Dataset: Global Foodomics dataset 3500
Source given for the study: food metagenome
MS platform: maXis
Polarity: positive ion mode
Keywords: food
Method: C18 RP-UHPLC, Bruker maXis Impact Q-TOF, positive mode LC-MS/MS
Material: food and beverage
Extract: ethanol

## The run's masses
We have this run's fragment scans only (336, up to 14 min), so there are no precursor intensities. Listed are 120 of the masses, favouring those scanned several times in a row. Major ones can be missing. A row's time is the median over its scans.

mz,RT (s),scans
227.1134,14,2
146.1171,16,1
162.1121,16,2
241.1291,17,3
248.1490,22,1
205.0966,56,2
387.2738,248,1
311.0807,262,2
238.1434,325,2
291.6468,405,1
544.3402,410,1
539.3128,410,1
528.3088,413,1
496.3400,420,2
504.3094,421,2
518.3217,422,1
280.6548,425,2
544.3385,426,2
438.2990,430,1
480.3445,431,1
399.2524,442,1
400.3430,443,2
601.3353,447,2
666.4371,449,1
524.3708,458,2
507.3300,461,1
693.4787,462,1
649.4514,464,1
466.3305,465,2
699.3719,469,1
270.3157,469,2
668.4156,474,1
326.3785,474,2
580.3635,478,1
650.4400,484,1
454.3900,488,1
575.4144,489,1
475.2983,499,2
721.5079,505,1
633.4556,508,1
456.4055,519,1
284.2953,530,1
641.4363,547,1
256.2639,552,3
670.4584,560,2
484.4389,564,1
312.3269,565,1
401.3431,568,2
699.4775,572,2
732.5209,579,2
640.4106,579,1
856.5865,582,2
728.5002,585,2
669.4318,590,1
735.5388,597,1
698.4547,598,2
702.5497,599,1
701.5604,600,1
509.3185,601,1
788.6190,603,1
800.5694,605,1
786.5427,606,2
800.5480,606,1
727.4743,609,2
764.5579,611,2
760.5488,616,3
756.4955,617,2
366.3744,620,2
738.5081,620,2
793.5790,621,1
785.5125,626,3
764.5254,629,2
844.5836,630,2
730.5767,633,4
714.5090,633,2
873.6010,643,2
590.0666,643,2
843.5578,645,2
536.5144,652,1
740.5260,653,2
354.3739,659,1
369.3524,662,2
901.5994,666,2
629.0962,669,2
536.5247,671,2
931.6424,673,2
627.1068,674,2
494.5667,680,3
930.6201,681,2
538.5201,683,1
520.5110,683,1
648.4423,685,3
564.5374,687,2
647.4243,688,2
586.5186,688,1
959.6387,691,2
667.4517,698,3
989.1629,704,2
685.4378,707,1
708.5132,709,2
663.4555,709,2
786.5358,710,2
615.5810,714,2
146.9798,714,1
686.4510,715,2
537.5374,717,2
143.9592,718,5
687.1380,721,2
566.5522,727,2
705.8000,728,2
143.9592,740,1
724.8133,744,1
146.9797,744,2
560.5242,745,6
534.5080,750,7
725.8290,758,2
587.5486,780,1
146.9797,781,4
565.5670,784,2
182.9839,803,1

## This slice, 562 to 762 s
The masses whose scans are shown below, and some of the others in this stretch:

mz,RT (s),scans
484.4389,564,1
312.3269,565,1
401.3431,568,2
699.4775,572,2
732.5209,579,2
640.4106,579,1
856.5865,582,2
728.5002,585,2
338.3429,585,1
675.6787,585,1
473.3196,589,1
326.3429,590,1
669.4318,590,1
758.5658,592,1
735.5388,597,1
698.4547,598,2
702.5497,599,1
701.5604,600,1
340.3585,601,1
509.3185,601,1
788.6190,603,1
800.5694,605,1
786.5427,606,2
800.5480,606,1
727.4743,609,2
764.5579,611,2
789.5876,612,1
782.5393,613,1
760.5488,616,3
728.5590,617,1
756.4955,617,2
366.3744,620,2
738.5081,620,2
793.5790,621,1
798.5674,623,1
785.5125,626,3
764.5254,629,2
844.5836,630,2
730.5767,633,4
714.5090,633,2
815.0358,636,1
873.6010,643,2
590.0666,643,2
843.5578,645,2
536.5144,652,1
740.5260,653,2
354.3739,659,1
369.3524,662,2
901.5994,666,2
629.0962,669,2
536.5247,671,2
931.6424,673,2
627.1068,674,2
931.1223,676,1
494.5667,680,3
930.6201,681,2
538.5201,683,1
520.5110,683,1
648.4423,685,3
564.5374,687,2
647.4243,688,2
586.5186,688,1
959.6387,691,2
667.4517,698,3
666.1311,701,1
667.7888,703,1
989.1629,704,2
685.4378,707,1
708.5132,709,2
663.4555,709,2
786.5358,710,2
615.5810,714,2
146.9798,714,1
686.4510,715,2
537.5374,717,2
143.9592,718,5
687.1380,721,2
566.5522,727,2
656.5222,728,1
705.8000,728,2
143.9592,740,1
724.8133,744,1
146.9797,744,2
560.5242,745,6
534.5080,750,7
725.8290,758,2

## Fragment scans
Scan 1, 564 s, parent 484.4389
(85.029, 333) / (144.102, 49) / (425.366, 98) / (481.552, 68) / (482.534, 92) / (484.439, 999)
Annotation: [M+H]+ of CAR 22:0, C29H57NO4 (rule-based lipid annotation). Branching and the place of the chain on the backbone are not determined.
Peaks:
  484.439: precursor
  144.102: C7H14NO2+
  85.029: C4H5O2+

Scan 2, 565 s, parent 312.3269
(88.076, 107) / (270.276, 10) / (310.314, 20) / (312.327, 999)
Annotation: Composition C20H42NO+; not identified further. Estimated probability 0.99.
Peaks:
  312.327: precursor
  270.276: C17H36NO+ (loss of C3H6)
  88.076: C4H10NO+

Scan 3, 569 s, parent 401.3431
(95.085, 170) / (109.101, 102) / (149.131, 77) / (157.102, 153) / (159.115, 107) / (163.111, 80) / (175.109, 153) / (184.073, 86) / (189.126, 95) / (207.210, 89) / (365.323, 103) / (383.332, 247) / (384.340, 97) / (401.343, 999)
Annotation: Precursor loses H2O to 383.332, 2 H2O to 365.323. By mass alone: 157.102 C12H13+, 109.101 C8H13+, 95.085 C7H11+.

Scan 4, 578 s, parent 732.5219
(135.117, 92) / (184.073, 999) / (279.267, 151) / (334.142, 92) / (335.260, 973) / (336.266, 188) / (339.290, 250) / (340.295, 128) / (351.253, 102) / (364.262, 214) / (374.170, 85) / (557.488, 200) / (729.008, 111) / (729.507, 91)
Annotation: Ion formula probably C39H75NO9P+. Estimated probability 0.54.
Peaks:
  374.170: C17H29NO6P+
  351.253: C21H35O4+
  339.290: C21H39O3+
  279.267: C19H35O+
  135.117: C10H15+

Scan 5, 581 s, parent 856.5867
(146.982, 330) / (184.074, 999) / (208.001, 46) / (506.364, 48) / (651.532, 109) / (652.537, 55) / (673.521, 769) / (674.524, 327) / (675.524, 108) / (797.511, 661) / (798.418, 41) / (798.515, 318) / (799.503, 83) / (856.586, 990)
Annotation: Composition C48H84NNaO8P+; not identified further. A better scan would help confirm this. Estimated probability 0.90.
Peaks:
  856.586: precursor
  797.511: C45H75NaO8P+ (loss of C3H9N)

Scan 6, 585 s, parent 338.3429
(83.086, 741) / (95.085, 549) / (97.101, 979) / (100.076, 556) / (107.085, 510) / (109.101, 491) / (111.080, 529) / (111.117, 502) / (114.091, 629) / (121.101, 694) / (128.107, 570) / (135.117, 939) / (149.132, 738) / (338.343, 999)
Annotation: FA 22:1 amide, C22H43NO, [M+H]+ (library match). The chain is known only by its carbons and double bonds.
Peaks:
  338.343: precursor
  149.132: C11H17+
  135.117: C10H15+
  128.107: C7H14NO+
  121.101: C9H13+
  114.091: C6H12NO+
  111.117: C8H15+
  111.080: C7H11O+
  109.101: C8H13+
  107.085: C8H11+
  100.076: C5H10NO+
  97.101: C7H13+
  95.085: C7H11+
  83.086: C6H11+

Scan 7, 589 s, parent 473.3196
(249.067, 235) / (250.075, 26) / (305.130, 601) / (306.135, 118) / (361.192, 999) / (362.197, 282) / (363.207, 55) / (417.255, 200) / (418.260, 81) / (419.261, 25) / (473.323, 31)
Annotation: Likely formula C29H45O3P ([M+H]+, ion C29H46O3P+). Estimated probability 0.94.
Possible structures for C29H45O3P [M+H]+ (probability):
  CC(C)(C)c1ccc(OP(C)(=O)Oc2ccc(C(C)(C)C)cc2C(C)(C)C)c(C(C)(C)C)c1, p=25%
  bis(2,4-ditert-butylphenyl) methyl phosphite, COP(Oc1ccc(C(C)(C)C)cc1C(C)(C)C)Oc1ccc(C(C)(C)C)cc1C(C)(C)C, p=14%
  Cc1cc(C(C)(C)C)c(OP(O)Oc2ccc(C(C)(C)C)cc2C(C)(C)C)c(C(C)(C)C)c1, p=11%
  none of these, p=50%
Peaks:
  417.255: C25H38O3P+ (loss of C4H8)
  363.207: C21H32O3P+ (loss of C8H14)
  361.192: C21H30O3P+ (loss of C8H16)
  305.130: C17H22O3P+ (loss of C12H24)

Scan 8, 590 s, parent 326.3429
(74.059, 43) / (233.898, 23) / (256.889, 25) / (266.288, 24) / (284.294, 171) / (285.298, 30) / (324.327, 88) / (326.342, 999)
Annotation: Likely formula C21H43NO ([M+H]+, ion C21H44NO+). Estimated probability 0.91.
Peaks:
  326.342: precursor
  284.294: C18H38NO+ (loss of C3H6)
  74.059: C3H8NO+

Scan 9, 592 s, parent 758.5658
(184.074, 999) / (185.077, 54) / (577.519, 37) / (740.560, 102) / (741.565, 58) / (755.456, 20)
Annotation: Level 3: PC 34:2 | C42H80NO8P | [M+H]+. Sum composition; the individual chains are not resolved.
Peaks:
  740.560: C42H79NO7P+ (loss of H2O)

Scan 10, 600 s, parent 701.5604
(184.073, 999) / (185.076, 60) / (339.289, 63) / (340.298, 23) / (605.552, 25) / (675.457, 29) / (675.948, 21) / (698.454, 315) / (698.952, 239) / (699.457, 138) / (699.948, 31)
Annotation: sphingomyelin; SM 34:2;O2; C39H77N2O6P; [M+H]+.

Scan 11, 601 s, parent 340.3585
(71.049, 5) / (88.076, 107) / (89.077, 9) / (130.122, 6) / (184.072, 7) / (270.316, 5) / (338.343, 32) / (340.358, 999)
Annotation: Likely formula C22H45NO ([M+H]+, ion C22H46NO+). Estimated probability 0.97.
Possible structures for C22H45NO [M+H]+ (probability):
  N-octadecylbutanamide, CCCCCCCCCCCCCCCCCCNC(=O)CCC, p=11%
  4-octadecylmorpholine, CCCCCCCCCCCCCCCCCCN1CCOCC1, p=6%
  2-methyl-N-octadecylpropanamide, CCCCCCCCCCCCCCCCCCNC(=O)C(C)C, p=3%
  none of these, p=80%
Peaks:
  340.358: precursor
  270.316: C18H40N+ (loss of C4H6O)
  130.122: C7H16NO+
  88.076: C4H10NO+
  71.049: C4H7O+

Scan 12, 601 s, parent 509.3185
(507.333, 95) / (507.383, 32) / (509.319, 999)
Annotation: Composition C30H47NaO3P+; not identified further. This ion alone may not settle the call.

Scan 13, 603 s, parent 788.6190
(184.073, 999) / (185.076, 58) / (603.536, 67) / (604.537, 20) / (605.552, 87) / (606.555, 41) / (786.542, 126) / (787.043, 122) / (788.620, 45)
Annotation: PC 36:1, C44H86NO8P, [M+H]+; phosphatidylcholine by its class-specific fragments. Only the total of carbons and double bonds is known.
Peaks:
  788.620: precursor
  605.552: C39H73O4+ (loss of C5H14NO4P)
  603.536: C39H71O4+

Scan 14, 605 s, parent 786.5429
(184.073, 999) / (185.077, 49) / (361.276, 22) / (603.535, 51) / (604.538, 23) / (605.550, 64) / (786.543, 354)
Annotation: Ion formula probably C46H77NO7P+. A better scan would help confirm this. Estimated probability 0.65.
Peaks:
  786.543: precursor
  605.550: C39H73O4+ (loss of C7H4NO3P)
  603.535: C39H71O4+ (loss of C7H6NO3P)

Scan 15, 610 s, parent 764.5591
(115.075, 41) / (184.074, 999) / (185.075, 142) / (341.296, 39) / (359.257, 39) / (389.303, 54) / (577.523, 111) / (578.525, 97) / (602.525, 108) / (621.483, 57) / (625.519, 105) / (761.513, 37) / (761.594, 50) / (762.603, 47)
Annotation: Level 3: PC O-36:6 | C44H78NO7P | [M+H]+.
Peaks:
  577.523: C37H69O4+ (loss of C7H10NO3P)
  389.303: C25H41O3+
  115.075: C6H11O2+

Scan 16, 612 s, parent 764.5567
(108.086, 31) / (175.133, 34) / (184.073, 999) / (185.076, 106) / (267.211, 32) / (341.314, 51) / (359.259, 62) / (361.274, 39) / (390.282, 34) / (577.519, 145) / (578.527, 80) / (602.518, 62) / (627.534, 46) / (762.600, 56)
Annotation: [M+H]+ of PC O-36:6, C44H78NO7P (rule-based lipid annotation).
Peaks:
  627.534: C41H71O4+ (loss of C3H8NO3P)
  577.519: C37H69O4+ (loss of C7H10NO3P)
  359.259: C23H35O3+

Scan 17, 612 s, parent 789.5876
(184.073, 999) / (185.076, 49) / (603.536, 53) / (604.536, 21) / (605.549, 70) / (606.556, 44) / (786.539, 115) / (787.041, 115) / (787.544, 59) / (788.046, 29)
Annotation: Likely formula C46H81N2O6P ([M+H]+, ion C46H82N2O6P+). Estimated probability 0.84. Class: Sphingolipids.

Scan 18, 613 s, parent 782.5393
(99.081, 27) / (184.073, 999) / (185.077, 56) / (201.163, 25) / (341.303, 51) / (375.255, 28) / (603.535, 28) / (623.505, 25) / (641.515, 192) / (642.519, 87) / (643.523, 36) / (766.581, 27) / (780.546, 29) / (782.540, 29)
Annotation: Ion formula probably C43H77NO9P+. Estimated probability 0.74.
Peaks:
  782.540: precursor
  641.515: C41H69O5+ (loss of C2H8NO4P)
  341.303: C21H41O3+

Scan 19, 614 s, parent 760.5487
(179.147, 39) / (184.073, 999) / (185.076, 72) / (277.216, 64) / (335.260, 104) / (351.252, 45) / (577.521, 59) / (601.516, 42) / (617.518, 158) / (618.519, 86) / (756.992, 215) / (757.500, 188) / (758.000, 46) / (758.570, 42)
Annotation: Ion formula probably C41H79NO9P+.
Peaks:
  618.519: C35H73NO5P+ (loss of C6H6O4)
  617.518: C39H69O5+
  601.516: C39H69O4+
  577.521: C37H69O4+ (loss of C4H10NO5P)
  351.252: C21H35O4+
  277.216: C18H29O2+

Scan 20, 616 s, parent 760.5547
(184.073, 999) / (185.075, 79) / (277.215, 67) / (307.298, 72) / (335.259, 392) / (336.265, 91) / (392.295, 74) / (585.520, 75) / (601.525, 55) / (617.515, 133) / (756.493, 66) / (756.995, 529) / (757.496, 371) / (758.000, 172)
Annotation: Ion formula probably C41H79NO9P+.
Peaks:
  617.515: C39H69O5+
  585.520: C39H69O3+
  335.259: C21H35O3+
  307.298: C21H39O+
  277.215: C18H29O2+

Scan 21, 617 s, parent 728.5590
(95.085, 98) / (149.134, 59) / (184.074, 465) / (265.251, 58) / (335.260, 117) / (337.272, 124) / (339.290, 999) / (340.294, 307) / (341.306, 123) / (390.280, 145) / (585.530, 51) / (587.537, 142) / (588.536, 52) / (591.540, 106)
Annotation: Composition C41H79NO7P+; not identified further. Estimated probability 0.99.
Peaks:
  588.536: C38H70NO3+ (loss of C3H9O4P)
  587.537: C39H71O3+ (loss of C2H8NO4P)
  390.280: C27H36NO+
  341.306: C21H41O3+
  339.290: C21H39O3+
  337.272: C21H37O3+
  265.251: C18H33O+
  95.085: C7H11+

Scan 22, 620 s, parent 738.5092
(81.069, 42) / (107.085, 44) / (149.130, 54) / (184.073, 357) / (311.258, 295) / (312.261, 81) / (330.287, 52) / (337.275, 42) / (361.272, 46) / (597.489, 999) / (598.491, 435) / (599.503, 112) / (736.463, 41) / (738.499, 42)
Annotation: Composition C41H73NO8P+; not identified further. Estimated probability 1.00.
Peaks:
  738.499: precursor
  599.503: C39H67O4+ (loss of C2H6NO4P)
  597.489: C39H65O4+ (loss of C2H8NO4P)
  361.272: C23H37O3+
  311.258: C19H35O3+
  107.085: C8H11+
  81.069: C6H9+

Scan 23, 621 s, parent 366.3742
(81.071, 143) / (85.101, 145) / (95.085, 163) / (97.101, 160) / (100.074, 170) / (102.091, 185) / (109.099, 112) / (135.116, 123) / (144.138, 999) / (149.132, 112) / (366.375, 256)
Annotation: Likely formula C24H47NO ([M+H]+, ion C24H48NO+). Estimated probability 0.72.
Peaks:
  366.375: precursor
  149.132: C11H17+
  144.138: C8H18NO+
  135.116: C10H15+
  102.091: C5H12NO+
  100.074: C5H10NO+
  97.101: C7H13+
  95.085: C7H11+
  85.101: C6H13+
  81.071: C6H9+

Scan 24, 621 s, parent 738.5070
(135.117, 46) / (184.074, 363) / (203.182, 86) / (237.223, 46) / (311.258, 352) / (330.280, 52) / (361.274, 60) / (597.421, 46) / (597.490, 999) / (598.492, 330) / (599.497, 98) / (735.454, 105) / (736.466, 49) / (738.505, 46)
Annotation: Composition C41H73NO8P+; not identified further. Estimated probability 1.00.
Peaks:
  738.505: precursor
  597.490: C39H65O4+ (loss of C2H8NO4P)
  361.274: C23H37O3+
  330.280: C22H36NO+
  311.258: C19H35O3+
  135.117: C10H15+

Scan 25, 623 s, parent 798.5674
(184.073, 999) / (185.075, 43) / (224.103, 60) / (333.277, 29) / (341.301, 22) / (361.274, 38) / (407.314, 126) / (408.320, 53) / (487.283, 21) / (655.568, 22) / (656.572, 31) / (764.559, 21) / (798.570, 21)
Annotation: Likely formula C44H80NO9P ([M+H]+, ion C44H81NO9P+). Estimated probability 0.76. Class: Glycerophospholipids.
Peaks:
  798.570: precursor
  407.314: C25H43O4+
  224.103: C8H19NO4P+

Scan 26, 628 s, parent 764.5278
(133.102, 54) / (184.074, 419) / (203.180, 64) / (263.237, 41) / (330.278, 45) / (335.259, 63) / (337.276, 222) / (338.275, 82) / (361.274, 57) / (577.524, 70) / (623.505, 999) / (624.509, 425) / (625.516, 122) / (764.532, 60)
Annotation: Composition C43H75NO8P+; not identified further. Estimated probability 1.00. Class: Glycerophospholipids.
Peaks:
  625.516: C41H69O4+ (loss of C2H6NO4P)
  623.505: C41H67O4+ (loss of C2H8NO4P)
  361.274: C23H37O3+
  330.278: C22H36NO+
  263.237: C18H31O+
  203.180: C15H23+
  133.102: C10H13+

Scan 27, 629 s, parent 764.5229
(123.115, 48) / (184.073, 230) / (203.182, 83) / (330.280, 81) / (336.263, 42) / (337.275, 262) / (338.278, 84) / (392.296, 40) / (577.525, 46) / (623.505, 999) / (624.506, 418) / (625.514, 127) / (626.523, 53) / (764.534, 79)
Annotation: Composition C43H75NO8P+; not identified further. Estimated probability 1.00. Class: Glycerophospholipids.
Peaks:
  623.505: C41H67O4+ (loss of C2H8NO4P)
  337.275: C21H37O3+
  336.263: C17H39NO3P+
  330.280: C22H36NO+
  123.115: C9H15+

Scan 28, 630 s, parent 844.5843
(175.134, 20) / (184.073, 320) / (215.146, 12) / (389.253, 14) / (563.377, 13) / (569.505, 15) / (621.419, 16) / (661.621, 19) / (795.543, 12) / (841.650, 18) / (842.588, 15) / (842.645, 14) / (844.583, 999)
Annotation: Ion formula probably C47H84NNaO8P+. This ion alone may not settle the call. Estimated probability 0.72.
Peaks:
  844.583: precursor
  661.621: C45H82NaO+ (loss of C2H2NO7P)
  175.134: C9H19O3+

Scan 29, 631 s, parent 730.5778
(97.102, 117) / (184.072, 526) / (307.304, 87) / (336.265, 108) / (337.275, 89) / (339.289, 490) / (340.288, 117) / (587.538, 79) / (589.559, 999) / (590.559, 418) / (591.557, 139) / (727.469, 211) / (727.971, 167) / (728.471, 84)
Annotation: Composition C41H81NO7P+; not identified further. Estimated probability 0.99.
Peaks:
  590.559: C35H77NO3P+ (loss of C6H4O4)
  589.559: C39H73O3+ (loss of C2H8NO4P)
  587.538: C39H71O3+
  339.289: C21H39O3+
  337.275: C21H37O3+
  97.102: C7H13+

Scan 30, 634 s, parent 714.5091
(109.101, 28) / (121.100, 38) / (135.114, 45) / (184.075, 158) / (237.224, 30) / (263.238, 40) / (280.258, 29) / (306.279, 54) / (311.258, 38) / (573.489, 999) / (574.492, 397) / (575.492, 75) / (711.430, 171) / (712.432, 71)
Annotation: Composition C39H73NO8P+; not identified further. Estimated probability 1.00.
Peaks:
  573.489: C37H65O4+ (loss of C2H8NO4P)
  306.279: C20H36NO+
  263.238: C18H31O+

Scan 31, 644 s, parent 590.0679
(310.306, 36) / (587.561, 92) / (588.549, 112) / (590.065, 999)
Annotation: Likely inorganic or metal-containing ion. A better scan would help confirm this. Estimated probability 0.78.

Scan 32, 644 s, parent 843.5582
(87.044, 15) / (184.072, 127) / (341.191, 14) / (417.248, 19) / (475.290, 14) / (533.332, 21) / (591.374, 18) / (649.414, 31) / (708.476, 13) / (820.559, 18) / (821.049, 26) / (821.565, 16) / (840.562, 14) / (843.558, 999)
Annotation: Ion formula probably C46H81N2NaO8P+. This ion alone may not settle the call. Estimated probability 0.72.
Peaks:
  843.558: precursor
  87.044: C4H7O2+

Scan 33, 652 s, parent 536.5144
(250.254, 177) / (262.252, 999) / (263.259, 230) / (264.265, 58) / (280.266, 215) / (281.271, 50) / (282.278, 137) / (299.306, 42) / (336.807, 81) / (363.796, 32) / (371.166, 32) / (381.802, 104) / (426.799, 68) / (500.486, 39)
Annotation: Candidate ion formulas, none certain: C38H66N+ 0.26.

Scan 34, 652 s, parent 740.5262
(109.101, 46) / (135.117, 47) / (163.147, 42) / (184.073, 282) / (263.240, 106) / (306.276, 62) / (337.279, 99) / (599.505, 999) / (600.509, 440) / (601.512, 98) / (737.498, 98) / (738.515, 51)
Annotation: Composition C41H75NO8P+; not identified further. Estimated probability 1.00.
Peaks:
  599.505: C39H67O4+ (loss of C2H8NO4P)
  306.276: C20H36NO+
  163.147: C12H19+
  135.117: C10H15+
  109.101: C8H13+

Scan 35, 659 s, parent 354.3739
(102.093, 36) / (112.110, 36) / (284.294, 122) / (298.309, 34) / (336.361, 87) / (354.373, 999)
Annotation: Likely formula C23H47NO ([M+H]+, ion C23H48NO+). Estimated probability 0.95.
Peaks:
  354.373: precursor
  336.361: C23H46N+ (loss of H2O)
  298.309: C19H40NO+ (loss of C4H8)
  284.294: C18H38NO+ (loss of C5H10)
  112.110: C7H14N+

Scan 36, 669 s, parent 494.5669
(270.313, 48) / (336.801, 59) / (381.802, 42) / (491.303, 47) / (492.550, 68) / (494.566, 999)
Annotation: Ion formula probably C34H72N+.

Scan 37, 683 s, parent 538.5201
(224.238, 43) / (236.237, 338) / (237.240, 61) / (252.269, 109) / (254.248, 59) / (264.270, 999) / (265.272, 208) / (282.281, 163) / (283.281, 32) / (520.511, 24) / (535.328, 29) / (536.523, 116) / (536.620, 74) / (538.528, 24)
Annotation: Fragments are those of a ceramide. Mass fits Cer 34:1;O2, C34H67NO3, as [M+H]+.
Peaks:
  282.281: C18H36NO+
  264.270: C18H34N+
  254.248: C16H32NO+
  252.269: C17H34N+
  236.237: C16H30N+
  224.238: C15H30N+

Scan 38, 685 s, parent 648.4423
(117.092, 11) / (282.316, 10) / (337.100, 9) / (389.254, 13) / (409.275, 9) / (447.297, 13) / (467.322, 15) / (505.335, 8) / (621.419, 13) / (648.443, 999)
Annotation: Ion formula probably C39H63NNaO3S+. A better scan would help confirm this. Estimated probability 0.68.
Peaks:
  648.443: precursor
  282.316: C19H40N+
  117.092: C6H13O2+

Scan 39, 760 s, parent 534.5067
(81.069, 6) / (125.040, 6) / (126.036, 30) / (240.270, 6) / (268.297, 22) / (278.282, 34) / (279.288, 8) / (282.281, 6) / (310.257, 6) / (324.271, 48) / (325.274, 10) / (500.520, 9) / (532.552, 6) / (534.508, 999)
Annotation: Candidate ion formulas, none certain: C35H68NS+ 0.11. Precursor loses H2S to 500.520.

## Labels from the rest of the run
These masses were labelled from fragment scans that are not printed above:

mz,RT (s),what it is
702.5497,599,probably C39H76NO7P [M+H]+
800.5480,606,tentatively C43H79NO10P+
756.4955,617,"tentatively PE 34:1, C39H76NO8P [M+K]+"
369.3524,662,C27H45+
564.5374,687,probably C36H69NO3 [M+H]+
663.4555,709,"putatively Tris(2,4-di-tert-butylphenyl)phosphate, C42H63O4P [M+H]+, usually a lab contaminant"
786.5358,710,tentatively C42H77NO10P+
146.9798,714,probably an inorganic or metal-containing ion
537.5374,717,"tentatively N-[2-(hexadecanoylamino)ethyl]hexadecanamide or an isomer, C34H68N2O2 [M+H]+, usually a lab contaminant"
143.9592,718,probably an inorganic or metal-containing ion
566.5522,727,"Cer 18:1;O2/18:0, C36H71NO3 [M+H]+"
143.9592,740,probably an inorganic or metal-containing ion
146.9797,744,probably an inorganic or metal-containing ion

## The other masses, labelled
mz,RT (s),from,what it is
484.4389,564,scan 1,"CAR 22:0, C29H57NO4 [M+H]+"
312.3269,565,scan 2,C20H42NO+
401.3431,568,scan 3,unassigned
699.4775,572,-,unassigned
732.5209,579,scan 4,tentatively C39H75NO9P+
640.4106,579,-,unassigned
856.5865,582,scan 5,probably C48H84NNaO8P+
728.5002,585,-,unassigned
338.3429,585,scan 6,"putatively FA 22:1 amide, C22H43NO [M+H]+, usually a lab contaminant"
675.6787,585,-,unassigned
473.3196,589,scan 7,probably C29H45O3P [M+H]+
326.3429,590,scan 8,probably C21H43NO [M+H]+
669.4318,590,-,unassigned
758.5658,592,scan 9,"PC 34:2, C42H80NO8P [M+H]+"
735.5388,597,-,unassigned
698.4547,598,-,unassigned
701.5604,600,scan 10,"SM 34:2;O2, C39H77N2O6P [M+H]+"
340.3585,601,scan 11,probably C22H45NO [M+H]+
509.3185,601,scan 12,probably C30H47NaO3P+
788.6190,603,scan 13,"PC 36:1, C44H86NO8P [M+H]+"
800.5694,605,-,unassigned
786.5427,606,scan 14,tentatively C46H77NO7P+
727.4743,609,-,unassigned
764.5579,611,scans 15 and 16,"PC O-36:6, C44H78NO7P [M+H]+"
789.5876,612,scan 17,probably C46H81N2O6P [M+H]+
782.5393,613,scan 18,tentatively C43H77NO9P+
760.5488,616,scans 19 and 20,tentatively C41H79NO9P+
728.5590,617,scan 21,C41H79NO7P+
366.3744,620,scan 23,probably C24H47NO [M+H]+
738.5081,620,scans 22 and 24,C41H73NO8P+
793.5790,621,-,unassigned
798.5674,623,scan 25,probably C44H80NO9P [M+H]+
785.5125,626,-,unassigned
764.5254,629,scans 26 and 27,C43H75NO8P+
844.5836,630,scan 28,tentatively C47H84NNaO8P+
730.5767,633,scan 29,C41H81NO7P+
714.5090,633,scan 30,C39H73NO8P+
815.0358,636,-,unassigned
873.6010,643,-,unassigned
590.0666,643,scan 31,probably an inorganic or metal-containing ion
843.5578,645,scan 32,tentatively C46H81N2NaO8P+
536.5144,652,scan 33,unassigned
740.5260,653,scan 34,C41H75NO8P+
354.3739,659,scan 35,probably C23H47NO [M+H]+
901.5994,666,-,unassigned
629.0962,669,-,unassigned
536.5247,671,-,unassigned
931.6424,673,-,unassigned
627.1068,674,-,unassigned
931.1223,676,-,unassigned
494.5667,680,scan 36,tentatively C34H72N+
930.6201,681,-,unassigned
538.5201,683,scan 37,"Cer 34:1;O2, C34H67NO3 [M+H]+"
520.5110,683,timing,probably [M+H-H2O]+ of the molecule that gives 538.5201 (Cer 34:1;O2)
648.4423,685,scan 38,tentatively C39H63NNaO3S+
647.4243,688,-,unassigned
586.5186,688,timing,probably [M+Na]+ of the molecule that gives 564.5374 (C36H69NO3)
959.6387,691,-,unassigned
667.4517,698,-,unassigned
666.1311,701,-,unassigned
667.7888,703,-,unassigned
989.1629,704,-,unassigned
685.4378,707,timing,"probably [M+Na]+ of the molecule that gives 663.4555 (putatively Tris(2,4-di-tert-butylphenyl)phosphate), usually a lab contaminant"
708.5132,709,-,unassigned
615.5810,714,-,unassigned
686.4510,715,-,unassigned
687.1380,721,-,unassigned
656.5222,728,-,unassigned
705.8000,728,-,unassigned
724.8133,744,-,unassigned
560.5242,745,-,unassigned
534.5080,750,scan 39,unassigned
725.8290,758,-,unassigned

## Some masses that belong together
- At 683 s, 2 masses probably come from one molecule, Cer 34:1;O2 (C34H67NO3): 538.5201 [M+H]+ and 520.5110 [M+H-H2O]+.
- At 687 s, 2 masses probably come from one molecule, C36H69NO3: 564.5374 [M+H]+ and 586.5186 [M+Na]+.
- At 709 s, 2 masses probably come from one molecule, putatively Tris(2,4-di-tert-butylphenyl)phosphate (C42H63O4P), usually a lab contaminant: 663.4555 [M+H]+ and 685.4378 [M+Na]+.